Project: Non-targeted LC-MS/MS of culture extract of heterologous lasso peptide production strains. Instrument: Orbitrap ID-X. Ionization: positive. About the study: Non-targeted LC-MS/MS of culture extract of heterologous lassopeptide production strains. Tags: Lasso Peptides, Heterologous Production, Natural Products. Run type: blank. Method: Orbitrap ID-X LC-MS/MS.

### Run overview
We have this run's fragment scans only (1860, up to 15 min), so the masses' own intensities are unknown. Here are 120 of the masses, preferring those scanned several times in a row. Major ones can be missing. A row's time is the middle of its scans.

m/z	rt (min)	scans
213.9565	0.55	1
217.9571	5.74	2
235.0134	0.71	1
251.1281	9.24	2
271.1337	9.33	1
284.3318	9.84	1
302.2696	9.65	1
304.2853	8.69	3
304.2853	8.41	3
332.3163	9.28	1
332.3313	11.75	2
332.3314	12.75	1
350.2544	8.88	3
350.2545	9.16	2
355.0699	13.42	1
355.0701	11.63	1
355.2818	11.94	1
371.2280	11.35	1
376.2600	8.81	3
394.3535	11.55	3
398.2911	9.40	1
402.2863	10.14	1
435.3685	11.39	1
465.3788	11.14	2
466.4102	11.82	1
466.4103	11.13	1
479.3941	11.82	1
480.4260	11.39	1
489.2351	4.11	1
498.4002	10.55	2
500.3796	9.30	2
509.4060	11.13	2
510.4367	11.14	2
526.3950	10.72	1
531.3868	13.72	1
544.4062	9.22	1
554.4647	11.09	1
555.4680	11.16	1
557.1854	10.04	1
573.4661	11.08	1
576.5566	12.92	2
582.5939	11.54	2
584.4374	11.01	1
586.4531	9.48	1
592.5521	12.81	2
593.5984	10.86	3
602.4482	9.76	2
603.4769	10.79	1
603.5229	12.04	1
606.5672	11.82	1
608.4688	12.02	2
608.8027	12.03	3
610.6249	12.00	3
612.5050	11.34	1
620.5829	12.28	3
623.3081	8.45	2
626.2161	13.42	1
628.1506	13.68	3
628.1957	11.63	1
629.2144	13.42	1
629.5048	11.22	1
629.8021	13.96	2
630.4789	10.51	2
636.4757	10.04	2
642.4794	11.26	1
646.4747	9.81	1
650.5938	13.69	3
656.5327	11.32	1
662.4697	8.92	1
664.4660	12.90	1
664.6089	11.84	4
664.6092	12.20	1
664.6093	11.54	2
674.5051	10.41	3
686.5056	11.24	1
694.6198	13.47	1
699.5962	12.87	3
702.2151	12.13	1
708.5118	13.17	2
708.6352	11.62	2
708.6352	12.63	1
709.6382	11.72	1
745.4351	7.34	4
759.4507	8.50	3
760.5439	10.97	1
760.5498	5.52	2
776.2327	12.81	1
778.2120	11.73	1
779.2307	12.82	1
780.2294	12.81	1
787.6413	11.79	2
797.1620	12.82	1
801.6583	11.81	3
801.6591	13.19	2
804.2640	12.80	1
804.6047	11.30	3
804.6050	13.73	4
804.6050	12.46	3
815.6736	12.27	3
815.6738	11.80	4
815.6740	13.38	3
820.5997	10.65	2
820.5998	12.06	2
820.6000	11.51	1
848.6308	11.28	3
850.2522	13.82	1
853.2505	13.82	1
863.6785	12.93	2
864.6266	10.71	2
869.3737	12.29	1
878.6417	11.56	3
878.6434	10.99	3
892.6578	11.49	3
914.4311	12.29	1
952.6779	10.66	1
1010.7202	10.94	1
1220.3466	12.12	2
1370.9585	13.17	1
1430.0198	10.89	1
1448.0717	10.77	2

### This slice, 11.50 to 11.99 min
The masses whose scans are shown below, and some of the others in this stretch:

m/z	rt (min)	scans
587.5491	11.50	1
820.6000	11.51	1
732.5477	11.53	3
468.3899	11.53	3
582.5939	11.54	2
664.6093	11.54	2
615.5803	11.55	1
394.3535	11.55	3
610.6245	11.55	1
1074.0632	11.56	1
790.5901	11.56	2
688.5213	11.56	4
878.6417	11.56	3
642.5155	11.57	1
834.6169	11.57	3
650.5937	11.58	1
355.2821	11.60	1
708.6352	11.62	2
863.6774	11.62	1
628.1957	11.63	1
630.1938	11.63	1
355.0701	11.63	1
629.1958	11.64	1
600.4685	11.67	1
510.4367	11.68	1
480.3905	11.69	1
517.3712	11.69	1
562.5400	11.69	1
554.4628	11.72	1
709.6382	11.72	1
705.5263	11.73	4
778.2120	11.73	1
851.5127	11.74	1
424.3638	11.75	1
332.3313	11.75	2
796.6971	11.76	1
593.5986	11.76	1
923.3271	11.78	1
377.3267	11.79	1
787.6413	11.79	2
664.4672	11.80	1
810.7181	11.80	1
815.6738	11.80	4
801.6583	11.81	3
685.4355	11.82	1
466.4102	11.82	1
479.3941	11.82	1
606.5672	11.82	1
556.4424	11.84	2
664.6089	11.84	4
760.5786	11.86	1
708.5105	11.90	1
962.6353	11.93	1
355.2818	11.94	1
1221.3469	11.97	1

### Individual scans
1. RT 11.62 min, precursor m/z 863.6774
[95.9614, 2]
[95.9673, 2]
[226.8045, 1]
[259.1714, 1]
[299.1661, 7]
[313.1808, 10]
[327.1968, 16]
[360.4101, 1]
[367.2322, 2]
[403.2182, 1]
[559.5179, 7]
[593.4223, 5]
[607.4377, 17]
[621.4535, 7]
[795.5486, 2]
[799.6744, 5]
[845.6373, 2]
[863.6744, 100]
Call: Ion formula probably C46H96NaO12+. Another ion of the same compound would help confirm this.

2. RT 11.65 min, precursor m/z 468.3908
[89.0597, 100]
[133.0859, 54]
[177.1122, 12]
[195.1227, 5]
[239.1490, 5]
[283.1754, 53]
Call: Ion C24H54NO7+, likely [M+NH4]+ of C24H50O7; structure open. Class: Organooxygen compounds.
Possible structures for C24H50O7 [M+NH4]+ (probability):
Hexaethylene glycol monododecyl ether, CCCCCCCCCCCCOCCOCCOCCOCCOCCOCCO 0.38
CCCCCCCCCCC(C)OCCOCCOCCOCCOCCOCCO (in silico) 0.05
none of these 0.57
Annotated peaks:
195.1227 C8H19O5+
239.1490 C10H23O6+
283.1754 C12H27O7+ (loss of C12H27N)

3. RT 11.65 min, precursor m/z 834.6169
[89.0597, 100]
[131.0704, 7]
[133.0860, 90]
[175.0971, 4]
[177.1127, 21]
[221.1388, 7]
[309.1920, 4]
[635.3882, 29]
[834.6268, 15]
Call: Ion C41H88NO15+, likely [M+NH4]+ of C41H84O15; structure open. Class: Organooxygen compounds. A better scan would help confirm this.
Possible structures for C41H84O15 [M+NH4]+ (probability):
CCCCCCCCCCCCCOCCOCCOCCOCCOCCOCCOCCOCCOCCOCCOCCOCCOCCOCCO 0.35
CC(C)CCCCCCCCCCOCCOCCOCCOCCOCCOCCOCCOCCOCCOCCOCCOCCOCCOCCO 0.03
none of these 0.62
Annotated peaks:
89.0597 C4H9O2+
131.0704 C6H11O3+
175.0971 C8H15O4+
221.1388 C10H21O5+

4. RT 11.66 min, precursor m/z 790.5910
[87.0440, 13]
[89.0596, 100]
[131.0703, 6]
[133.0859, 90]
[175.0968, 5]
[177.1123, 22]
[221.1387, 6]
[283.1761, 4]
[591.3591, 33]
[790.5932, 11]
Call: Ion C39H84NO14+, likely [M+NH4]+ of C39H80O14; structure open. Class: Organooxygen compounds.
Annotated peaks:
87.0440 C4H7O2+
89.0596 C4H9O2+
131.0703 C6H11O3+
175.0968 C8H15O4+
221.1387 C10H21O5+
591.3591 C26H55O14+ (loss of C13H29N)
790.5932 C39H84NO14+ precursor

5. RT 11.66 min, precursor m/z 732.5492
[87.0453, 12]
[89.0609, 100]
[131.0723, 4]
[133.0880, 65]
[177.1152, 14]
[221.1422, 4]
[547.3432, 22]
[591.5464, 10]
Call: Ion formula probably C36H78NO13+. A better scan would help confirm this.

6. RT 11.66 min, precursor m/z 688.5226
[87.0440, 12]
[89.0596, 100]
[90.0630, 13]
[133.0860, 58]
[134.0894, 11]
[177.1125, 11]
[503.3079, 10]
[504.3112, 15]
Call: Ion C34H74NO12+, likely [M+NH4]+ of C34H70O12; structure open. Class: Organooxygen compounds.
Possible structures for C34H70O12 [M+NH4]+ (probability):
CCCCCCCCCCCCOCCOCCOCCOCCOCCOCCOCCOCCOCCOCCOCCO 0.36
CCCCCCCCCCC(C)OCCOCCOCCOCCOCCOCCOCCOCCOCCOCCOCCO (in silico) 0.04
none of these 0.60
Annotated peaks:
87.0440 C4H7O2+
89.0596 C4H9O2+

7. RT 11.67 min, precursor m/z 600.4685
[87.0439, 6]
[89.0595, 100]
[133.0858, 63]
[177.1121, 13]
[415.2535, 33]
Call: Likely Polidocanol, CCCCCCCCCCCCOCCOCCOCCOCCOCCOCCOCCOCCOCCO or a close isomer (C30H62O10, [M+NH4]+). Class: Organooxygen compounds.
Annotated peaks:
87.0439 C4H7O2+
89.0595 C4H9O2+
415.2535 C18H39O10+ (loss of C12H27N)

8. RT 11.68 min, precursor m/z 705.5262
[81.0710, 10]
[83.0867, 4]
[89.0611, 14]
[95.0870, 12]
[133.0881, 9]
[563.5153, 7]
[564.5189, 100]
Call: Ion formula probably C38H75NO8P+. What was isolated is the M+1 isotope of that ion.

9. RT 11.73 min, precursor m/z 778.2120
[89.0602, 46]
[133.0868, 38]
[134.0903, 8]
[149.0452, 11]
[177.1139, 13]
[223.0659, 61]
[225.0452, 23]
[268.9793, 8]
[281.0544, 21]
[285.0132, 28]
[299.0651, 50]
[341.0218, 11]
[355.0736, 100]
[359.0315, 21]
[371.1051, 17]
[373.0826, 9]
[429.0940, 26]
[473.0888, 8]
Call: Fragments with one fitting formula: 89.0602 C4H9O2+. No formula scored well. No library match.

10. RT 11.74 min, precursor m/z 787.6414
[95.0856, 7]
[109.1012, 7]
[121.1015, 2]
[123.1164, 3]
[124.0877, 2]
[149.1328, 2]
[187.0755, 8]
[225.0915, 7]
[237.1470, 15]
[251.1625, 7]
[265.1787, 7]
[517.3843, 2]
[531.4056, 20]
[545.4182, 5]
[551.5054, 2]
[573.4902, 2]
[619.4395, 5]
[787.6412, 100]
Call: Fragments with one fitting formula: 149.1328 C11H17+, 123.1164 C9H15+, 121.1015 C9H13+, 109.1012 C8H13+, 95.0856 C7H11+. No formula scored well. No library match.

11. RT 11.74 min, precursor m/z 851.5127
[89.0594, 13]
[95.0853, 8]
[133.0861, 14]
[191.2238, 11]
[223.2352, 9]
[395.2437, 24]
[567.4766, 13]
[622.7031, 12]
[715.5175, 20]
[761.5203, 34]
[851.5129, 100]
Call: Fragments with one fitting formula: 95.0853 C7H11+, 89.0594 C4H9O2+. No formula scored well. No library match.

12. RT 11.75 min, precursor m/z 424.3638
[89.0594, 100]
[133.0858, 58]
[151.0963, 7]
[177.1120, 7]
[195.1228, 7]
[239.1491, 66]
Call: Likely Laureth-5, CCCCCCCCCCCCOCCOCCOCCOCCOCCO or a close isomer (C22H46O6, [M+NH4]+). Class: Organooxygen compounds.
Possible structures for C22H46O6 [M+NH4]+ (probability):
Laureth-5, CCCCCCCCCCCCOCCOCCOCCOCCOCCO 0.24
CCCCCCCCCCC(C)OCCOCCOCCOCCOCCO 0.17
CCCCCCCCCC(CC)OCCOCCOCCOCCOCCO 0.09
CCCCCCCC(CCCC)OCCOCCOCCOCCOCCO 0.04
none of these 0.46
Annotated peaks:
151.0963 C6H15O4+
195.1228 C8H19O5+
239.1491 C10H23O6+ (loss of C12H27N)

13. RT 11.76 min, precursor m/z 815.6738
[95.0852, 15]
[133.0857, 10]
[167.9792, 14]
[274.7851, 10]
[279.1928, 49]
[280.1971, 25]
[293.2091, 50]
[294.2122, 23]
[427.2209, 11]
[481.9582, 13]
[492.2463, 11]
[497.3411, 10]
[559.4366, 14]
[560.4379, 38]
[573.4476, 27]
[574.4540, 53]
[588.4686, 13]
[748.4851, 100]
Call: Composition C49H92NaO7+; not identified further. Another ion of the same compound would help confirm this.

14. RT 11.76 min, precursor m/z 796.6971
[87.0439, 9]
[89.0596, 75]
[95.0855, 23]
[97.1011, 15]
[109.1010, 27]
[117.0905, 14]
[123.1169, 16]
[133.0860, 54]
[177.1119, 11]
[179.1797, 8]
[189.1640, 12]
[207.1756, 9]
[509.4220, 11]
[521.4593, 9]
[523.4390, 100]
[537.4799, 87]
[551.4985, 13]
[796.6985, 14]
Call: Fragments with one fitting formula: 123.1169 C9H15+, 109.1010 C8H13+, 97.1011 C7H13+, 95.0855 C7H11+, 89.0596 C4H9O2+, 87.0439 C4H7O2+. No formula scored well. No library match.

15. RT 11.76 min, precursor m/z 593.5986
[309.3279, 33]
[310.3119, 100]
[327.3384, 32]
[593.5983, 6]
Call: Ion formula probably C38H77N2O2+. This spectrum alone may not be enough to confirm it.

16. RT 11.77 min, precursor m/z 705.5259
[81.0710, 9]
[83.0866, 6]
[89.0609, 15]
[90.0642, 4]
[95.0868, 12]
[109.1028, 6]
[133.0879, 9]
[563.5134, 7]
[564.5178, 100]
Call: Ion formula probably C38H75NO8P+. What was isolated is the M+1 isotope of that ion.

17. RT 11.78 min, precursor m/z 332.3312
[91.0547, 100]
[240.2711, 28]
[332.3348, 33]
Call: [M]+ of C23H42N; a weak lead is Benzyl-dimethyl-tetradecylammonium, CCCCCCCCCCCCCC[N+](C)(C)Cc1ccccc1 or something close to it. Class: Benzene and substituted derivatives.
Annotated peaks:
91.0547 C7H7+

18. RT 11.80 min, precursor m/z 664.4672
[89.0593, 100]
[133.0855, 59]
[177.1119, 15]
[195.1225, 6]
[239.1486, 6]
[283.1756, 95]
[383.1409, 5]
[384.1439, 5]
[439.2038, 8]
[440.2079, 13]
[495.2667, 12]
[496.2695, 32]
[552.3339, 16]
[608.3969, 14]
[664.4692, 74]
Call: Fragments with one fitting formula: 89.0593 C4H9O2+. No formula scored well. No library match.

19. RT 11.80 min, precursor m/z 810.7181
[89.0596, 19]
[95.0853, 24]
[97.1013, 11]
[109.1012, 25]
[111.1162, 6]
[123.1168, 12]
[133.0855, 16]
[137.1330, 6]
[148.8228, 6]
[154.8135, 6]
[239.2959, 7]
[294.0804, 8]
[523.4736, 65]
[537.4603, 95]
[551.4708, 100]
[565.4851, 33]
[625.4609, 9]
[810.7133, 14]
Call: Composition C49H96NO7+; not identified further.

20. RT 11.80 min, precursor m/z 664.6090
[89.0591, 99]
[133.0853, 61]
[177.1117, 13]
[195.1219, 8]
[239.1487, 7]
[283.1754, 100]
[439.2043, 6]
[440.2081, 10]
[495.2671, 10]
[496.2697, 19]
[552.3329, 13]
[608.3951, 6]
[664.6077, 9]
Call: Ion formula probably C38H82NO7+.
Possible structures for C38H78O7 [M+NH4]+ (probability):
CCCCCCCCCCCCCOCCOCCOCCOCCOCCOCCOCCCCCCCCCCCCC 0.13
CCCCCCCCCCCCCCCCCCCCCCCCCCOCCOCCOCCOCCOCCOCCO (in silico) 0.06
none of these 0.81
Annotated peaks:
195.1219 C8H19O5+
239.1487 C10H23O6+
283.1754 C12H27O7+
664.6077 C38H82NO7+ precursor

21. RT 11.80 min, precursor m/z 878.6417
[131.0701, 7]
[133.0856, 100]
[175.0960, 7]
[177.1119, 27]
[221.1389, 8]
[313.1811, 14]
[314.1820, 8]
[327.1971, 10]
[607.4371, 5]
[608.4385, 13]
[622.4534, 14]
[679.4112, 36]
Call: Ion formula probably C43H92NO16+.
Possible structures for C43H88O16 [M+NH4]+ (probability):
CCCCCCCCCCCCCOCCOCCOCCOCCOCCOCCOCCOCCOCCOCCOCCOCCOCCOCCOCCO 0.32
none of these 0.68
Annotated peaks:
131.0701 C6H11O3+
175.0960 C8H15O4+
221.1389 C10H21O5+
313.1811 C23H23N+•
679.4112 C30H63O16+ (loss of C13H29N)

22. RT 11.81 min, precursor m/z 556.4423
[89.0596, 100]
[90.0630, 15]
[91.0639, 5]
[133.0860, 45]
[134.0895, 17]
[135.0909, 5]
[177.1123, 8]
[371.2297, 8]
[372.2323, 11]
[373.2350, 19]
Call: Likely Octaethylene glycol monododecyl ether, CCCCCCCCCCCCOCCOCCOCCOCCOCCOCCOCCOCCO or a close isomer (C28H58O9, [M+NH4]+). Class: Organooxygen compounds.
Annotated peaks:
89.0596 C4H9O2+

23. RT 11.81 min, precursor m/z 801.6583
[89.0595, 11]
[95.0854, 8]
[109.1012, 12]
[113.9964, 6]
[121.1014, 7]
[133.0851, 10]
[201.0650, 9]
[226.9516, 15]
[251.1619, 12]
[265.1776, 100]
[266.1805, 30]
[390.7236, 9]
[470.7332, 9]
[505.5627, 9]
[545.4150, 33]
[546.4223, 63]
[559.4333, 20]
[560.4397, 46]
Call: Fragments with one fitting formula: 121.1014 C9H13+, 109.1012 C8H13+, 95.0854 C7H11+, 89.0595 C4H9O2+. No formula scored well. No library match.

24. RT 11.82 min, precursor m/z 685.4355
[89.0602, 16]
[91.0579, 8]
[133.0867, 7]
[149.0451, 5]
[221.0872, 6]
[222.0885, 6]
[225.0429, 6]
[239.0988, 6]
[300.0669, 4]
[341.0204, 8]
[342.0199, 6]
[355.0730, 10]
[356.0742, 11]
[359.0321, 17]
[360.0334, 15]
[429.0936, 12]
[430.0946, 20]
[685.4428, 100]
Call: Reads as siloxane background ion.

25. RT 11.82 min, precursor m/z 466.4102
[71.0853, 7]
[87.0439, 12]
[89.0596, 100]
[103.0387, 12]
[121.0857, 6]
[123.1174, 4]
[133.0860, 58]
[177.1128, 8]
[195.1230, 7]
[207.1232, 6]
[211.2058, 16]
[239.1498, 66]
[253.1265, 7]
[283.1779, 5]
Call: [M+NH4]+ of C25H52O6; a weak lead is CCCCCCCCCCCCCCCOCCOCCOCCOCCOCCO or something close to it.
Annotated peaks:
71.0853 C5H11+
87.0439 C4H7O2+
103.0387 C4H7O3+
121.0857 C5H13O3+
123.1174 C9H15+
195.1230 C8H19O5+
207.1232 C9H19O5+
211.2058 C14H27O+

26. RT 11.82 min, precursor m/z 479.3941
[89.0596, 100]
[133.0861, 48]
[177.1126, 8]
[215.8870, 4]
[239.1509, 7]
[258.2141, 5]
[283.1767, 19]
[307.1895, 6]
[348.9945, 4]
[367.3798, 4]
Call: Ion formula probably C26H55O7+. Another ion of the same compound would help confirm this.

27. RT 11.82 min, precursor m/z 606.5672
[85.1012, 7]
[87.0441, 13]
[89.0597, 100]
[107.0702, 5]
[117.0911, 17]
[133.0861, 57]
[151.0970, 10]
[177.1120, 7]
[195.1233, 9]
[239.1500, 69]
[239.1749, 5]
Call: Ion formula probably C35H76NO6+.
Possible structures for C35H72O6 [M+NH4]+ (probability):
CCCCCCCCCCCCCCCCCCCCCCCCCOCCOCCOCCOCCOCCO (in silico) 0.17
none of these 0.83
Annotated peaks:
85.1012 C6H13+
87.0441 C4H7O2+
107.0702 C4H11O3+
117.0911 C6H13O2+
151.0970 C6H15O4+
195.1233 C8H19O5+

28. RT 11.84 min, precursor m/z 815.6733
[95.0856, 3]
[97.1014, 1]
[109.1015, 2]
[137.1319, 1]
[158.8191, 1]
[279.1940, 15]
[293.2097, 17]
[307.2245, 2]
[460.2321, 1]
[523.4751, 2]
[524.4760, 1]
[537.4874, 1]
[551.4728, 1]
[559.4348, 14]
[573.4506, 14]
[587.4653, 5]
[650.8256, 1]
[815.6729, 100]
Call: Ion formula probably C49H92NaO7+.
Annotated peaks:
95.0856 C7H11+
97.1014 C7H13+
109.1015 C8H13+
137.1319 C10H17+
293.2097 C18H29O3+
307.2245 C17H32NaO3+
537.4874 C34H65O4+
559.4348 C33H60NaO5+
573.4506 C34H62NaO5+
587.4653 C35H64NaO5+
815.6729 C49H92NaO7+ precursor

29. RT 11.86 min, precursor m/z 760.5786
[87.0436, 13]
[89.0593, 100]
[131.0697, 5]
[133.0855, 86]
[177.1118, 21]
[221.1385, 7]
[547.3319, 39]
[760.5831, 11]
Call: Ion C38H82NO13+, likely [M+NH4]+ of C38H78O13; structure open. Class: Organooxygen compounds.
Possible structures for C38H78O13 [M+NH4]+ (probability):
CCCCCCCCCCCCCCOCCOCCOCCOCCOCCOCCOCCOCCOCCOCCOCCOCCO 0.36
CCCCCCCCCCCCC(C)OCCOCCOCCOCCOCCOCCOCCOCCOCCOCCOCCOCCO (in silico) 0.03
none of these 0.61
Annotated peaks:
87.0436 C4H7O2+
89.0593 C4H9O2+
131.0697 C6H11O3+
221.1385 C10H21O5+
547.3319 C24H51O13+
760.5831 C38H82NO13+ precursor

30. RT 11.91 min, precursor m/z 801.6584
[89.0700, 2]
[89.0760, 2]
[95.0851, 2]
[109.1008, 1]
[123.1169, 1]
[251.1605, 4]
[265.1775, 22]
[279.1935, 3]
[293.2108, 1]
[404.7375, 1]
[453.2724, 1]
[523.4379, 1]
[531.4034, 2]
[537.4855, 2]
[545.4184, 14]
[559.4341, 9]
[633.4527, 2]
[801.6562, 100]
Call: Ion formula probably C48H90NaO7+.
Annotated peaks:
95.0851 C7H11+
109.1008 C8H13+
123.1169 C9H15+
251.1605 C13H24NaO3+
265.1775 C14H26NaO3+
279.1935 C15H28NaO3+
293.2108 C18H29O3+
531.4034 C31H56NaO5+
545.4184 C32H58NaO5+
559.4341 C33H60NaO5+
801.6562 C48H90NaO7+ precursor

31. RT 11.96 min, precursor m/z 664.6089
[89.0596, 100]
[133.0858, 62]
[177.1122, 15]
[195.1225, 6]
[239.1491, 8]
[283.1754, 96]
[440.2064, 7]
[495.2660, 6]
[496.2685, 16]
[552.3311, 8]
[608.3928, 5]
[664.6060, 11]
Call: Ion formula probably C38H82NO7+.
Possible structures for C38H78O7 [M+NH4]+ (probability):
CCCCCCCCCCCCCOCCOCCOCCOCCOCCOCCOCCCCCCCCCCCCC 0.13
CCCCCCCCCCCCCCCCCCCCCCCCCCOCCOCCOCCOCCOCCOCCO (in silico) 0.06
none of these 0.81
Annotated peaks:
195.1225 C8H19O5+
239.1491 C10H23O6+
283.1754 C12H27O7+
664.6060 C38H82NO7+ precursor

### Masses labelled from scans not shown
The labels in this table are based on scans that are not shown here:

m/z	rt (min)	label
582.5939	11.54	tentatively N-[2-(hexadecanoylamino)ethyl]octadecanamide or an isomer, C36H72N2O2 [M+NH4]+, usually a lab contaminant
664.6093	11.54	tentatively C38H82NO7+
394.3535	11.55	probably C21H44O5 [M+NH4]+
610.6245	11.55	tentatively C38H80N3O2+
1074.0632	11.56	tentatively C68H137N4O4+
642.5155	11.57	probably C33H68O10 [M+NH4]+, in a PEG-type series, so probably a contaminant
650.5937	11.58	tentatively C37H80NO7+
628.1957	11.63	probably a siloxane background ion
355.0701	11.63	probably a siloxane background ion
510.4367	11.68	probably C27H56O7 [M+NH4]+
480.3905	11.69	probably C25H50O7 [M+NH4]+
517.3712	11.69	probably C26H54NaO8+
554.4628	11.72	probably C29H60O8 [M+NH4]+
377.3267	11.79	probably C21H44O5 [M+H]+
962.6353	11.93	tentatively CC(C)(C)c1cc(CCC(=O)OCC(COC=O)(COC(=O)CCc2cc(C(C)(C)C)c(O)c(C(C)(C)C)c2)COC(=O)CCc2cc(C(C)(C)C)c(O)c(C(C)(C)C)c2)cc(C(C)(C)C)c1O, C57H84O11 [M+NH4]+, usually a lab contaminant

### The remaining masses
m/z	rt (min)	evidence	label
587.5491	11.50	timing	probably [M+Na]+ of the molecule that gives 582.5939 (tentatively N-[2-(hexadecanoylamino)ethyl]octadecanamide or an isomer), usually a lab contaminant
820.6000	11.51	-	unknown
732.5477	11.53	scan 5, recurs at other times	tentatively C36H78NO13+ (perhaps background, or a peak's tail)
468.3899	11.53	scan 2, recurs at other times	probably C24H50O7 [M+NH4]+ (perhaps background, or a peak's tail)
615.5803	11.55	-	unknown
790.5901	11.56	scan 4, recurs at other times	probably C39H80O14 [M+NH4]+ (perhaps background, or a peak's tail)
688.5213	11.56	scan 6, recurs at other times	probably C34H70O12 [M+NH4]+ (perhaps background, or a peak's tail)
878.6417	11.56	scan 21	tentatively C43H92NO16+
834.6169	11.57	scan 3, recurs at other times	probably C41H84O15 [M+NH4]+ (perhaps background, or a peak's tail)
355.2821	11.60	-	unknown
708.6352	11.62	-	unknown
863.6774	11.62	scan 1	tentatively C46H96NaO12+
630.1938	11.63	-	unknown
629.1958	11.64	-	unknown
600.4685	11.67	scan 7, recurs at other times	likely Polidocanol or an isomer, C30H62O10 [M+NH4]+, usually a lab contaminant (perhaps background, or a peak's tail)
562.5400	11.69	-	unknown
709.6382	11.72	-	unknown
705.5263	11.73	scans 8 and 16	perhaps an isotope peak of C38H75NO8P+
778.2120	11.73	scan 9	unknown
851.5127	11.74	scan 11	unknown
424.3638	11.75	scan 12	likely Laureth-5 or an isomer, C22H46O6 [M+NH4]+, usually a lab contaminant
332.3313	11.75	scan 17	tentatively Benzyl-dimethyl-tetradecylammonium or an isomer, C23H42N [M]+, usually a lab contaminant
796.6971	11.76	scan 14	unknown
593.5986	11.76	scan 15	tentatively C38H77N2O2+
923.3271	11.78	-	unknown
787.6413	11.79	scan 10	unknown
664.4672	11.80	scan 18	unknown
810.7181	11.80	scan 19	probably C49H96NO7+
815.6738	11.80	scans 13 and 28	probably C49H92NaO7+
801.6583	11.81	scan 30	tentatively C48H90NaO7+
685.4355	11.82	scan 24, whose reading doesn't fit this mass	unknown
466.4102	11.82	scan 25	tentatively CCCCCCCCCCCCCCCOCCOCCOCCOCCOCCO or an isomer, C25H52O6 [M+NH4]+, usually a lab contaminant
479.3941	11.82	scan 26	tentatively C26H55O7+
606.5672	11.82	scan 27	tentatively C35H76NO6+
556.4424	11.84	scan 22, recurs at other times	likely Octaethylene glycol monododecyl ether or an isomer, C28H58O9 [M+NH4]+, usually a lab contaminant (perhaps background, or a peak's tail)
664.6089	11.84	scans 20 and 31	tentatively C38H82NO7+
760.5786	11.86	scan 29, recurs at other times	probably C38H78O13 [M+NH4]+ (perhaps background, or a peak's tail)
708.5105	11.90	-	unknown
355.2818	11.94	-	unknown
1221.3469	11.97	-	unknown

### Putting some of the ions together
- At 11.54 min, 2 masses probably come from one molecule, tentatively N-[2-(hexadecanoylamino)ethyl]octadecanamide or an isomer (C36H72N2O2), usually a lab contaminant: 582.5939 [M+NH4]+ and 587.5491 [M+Na]+.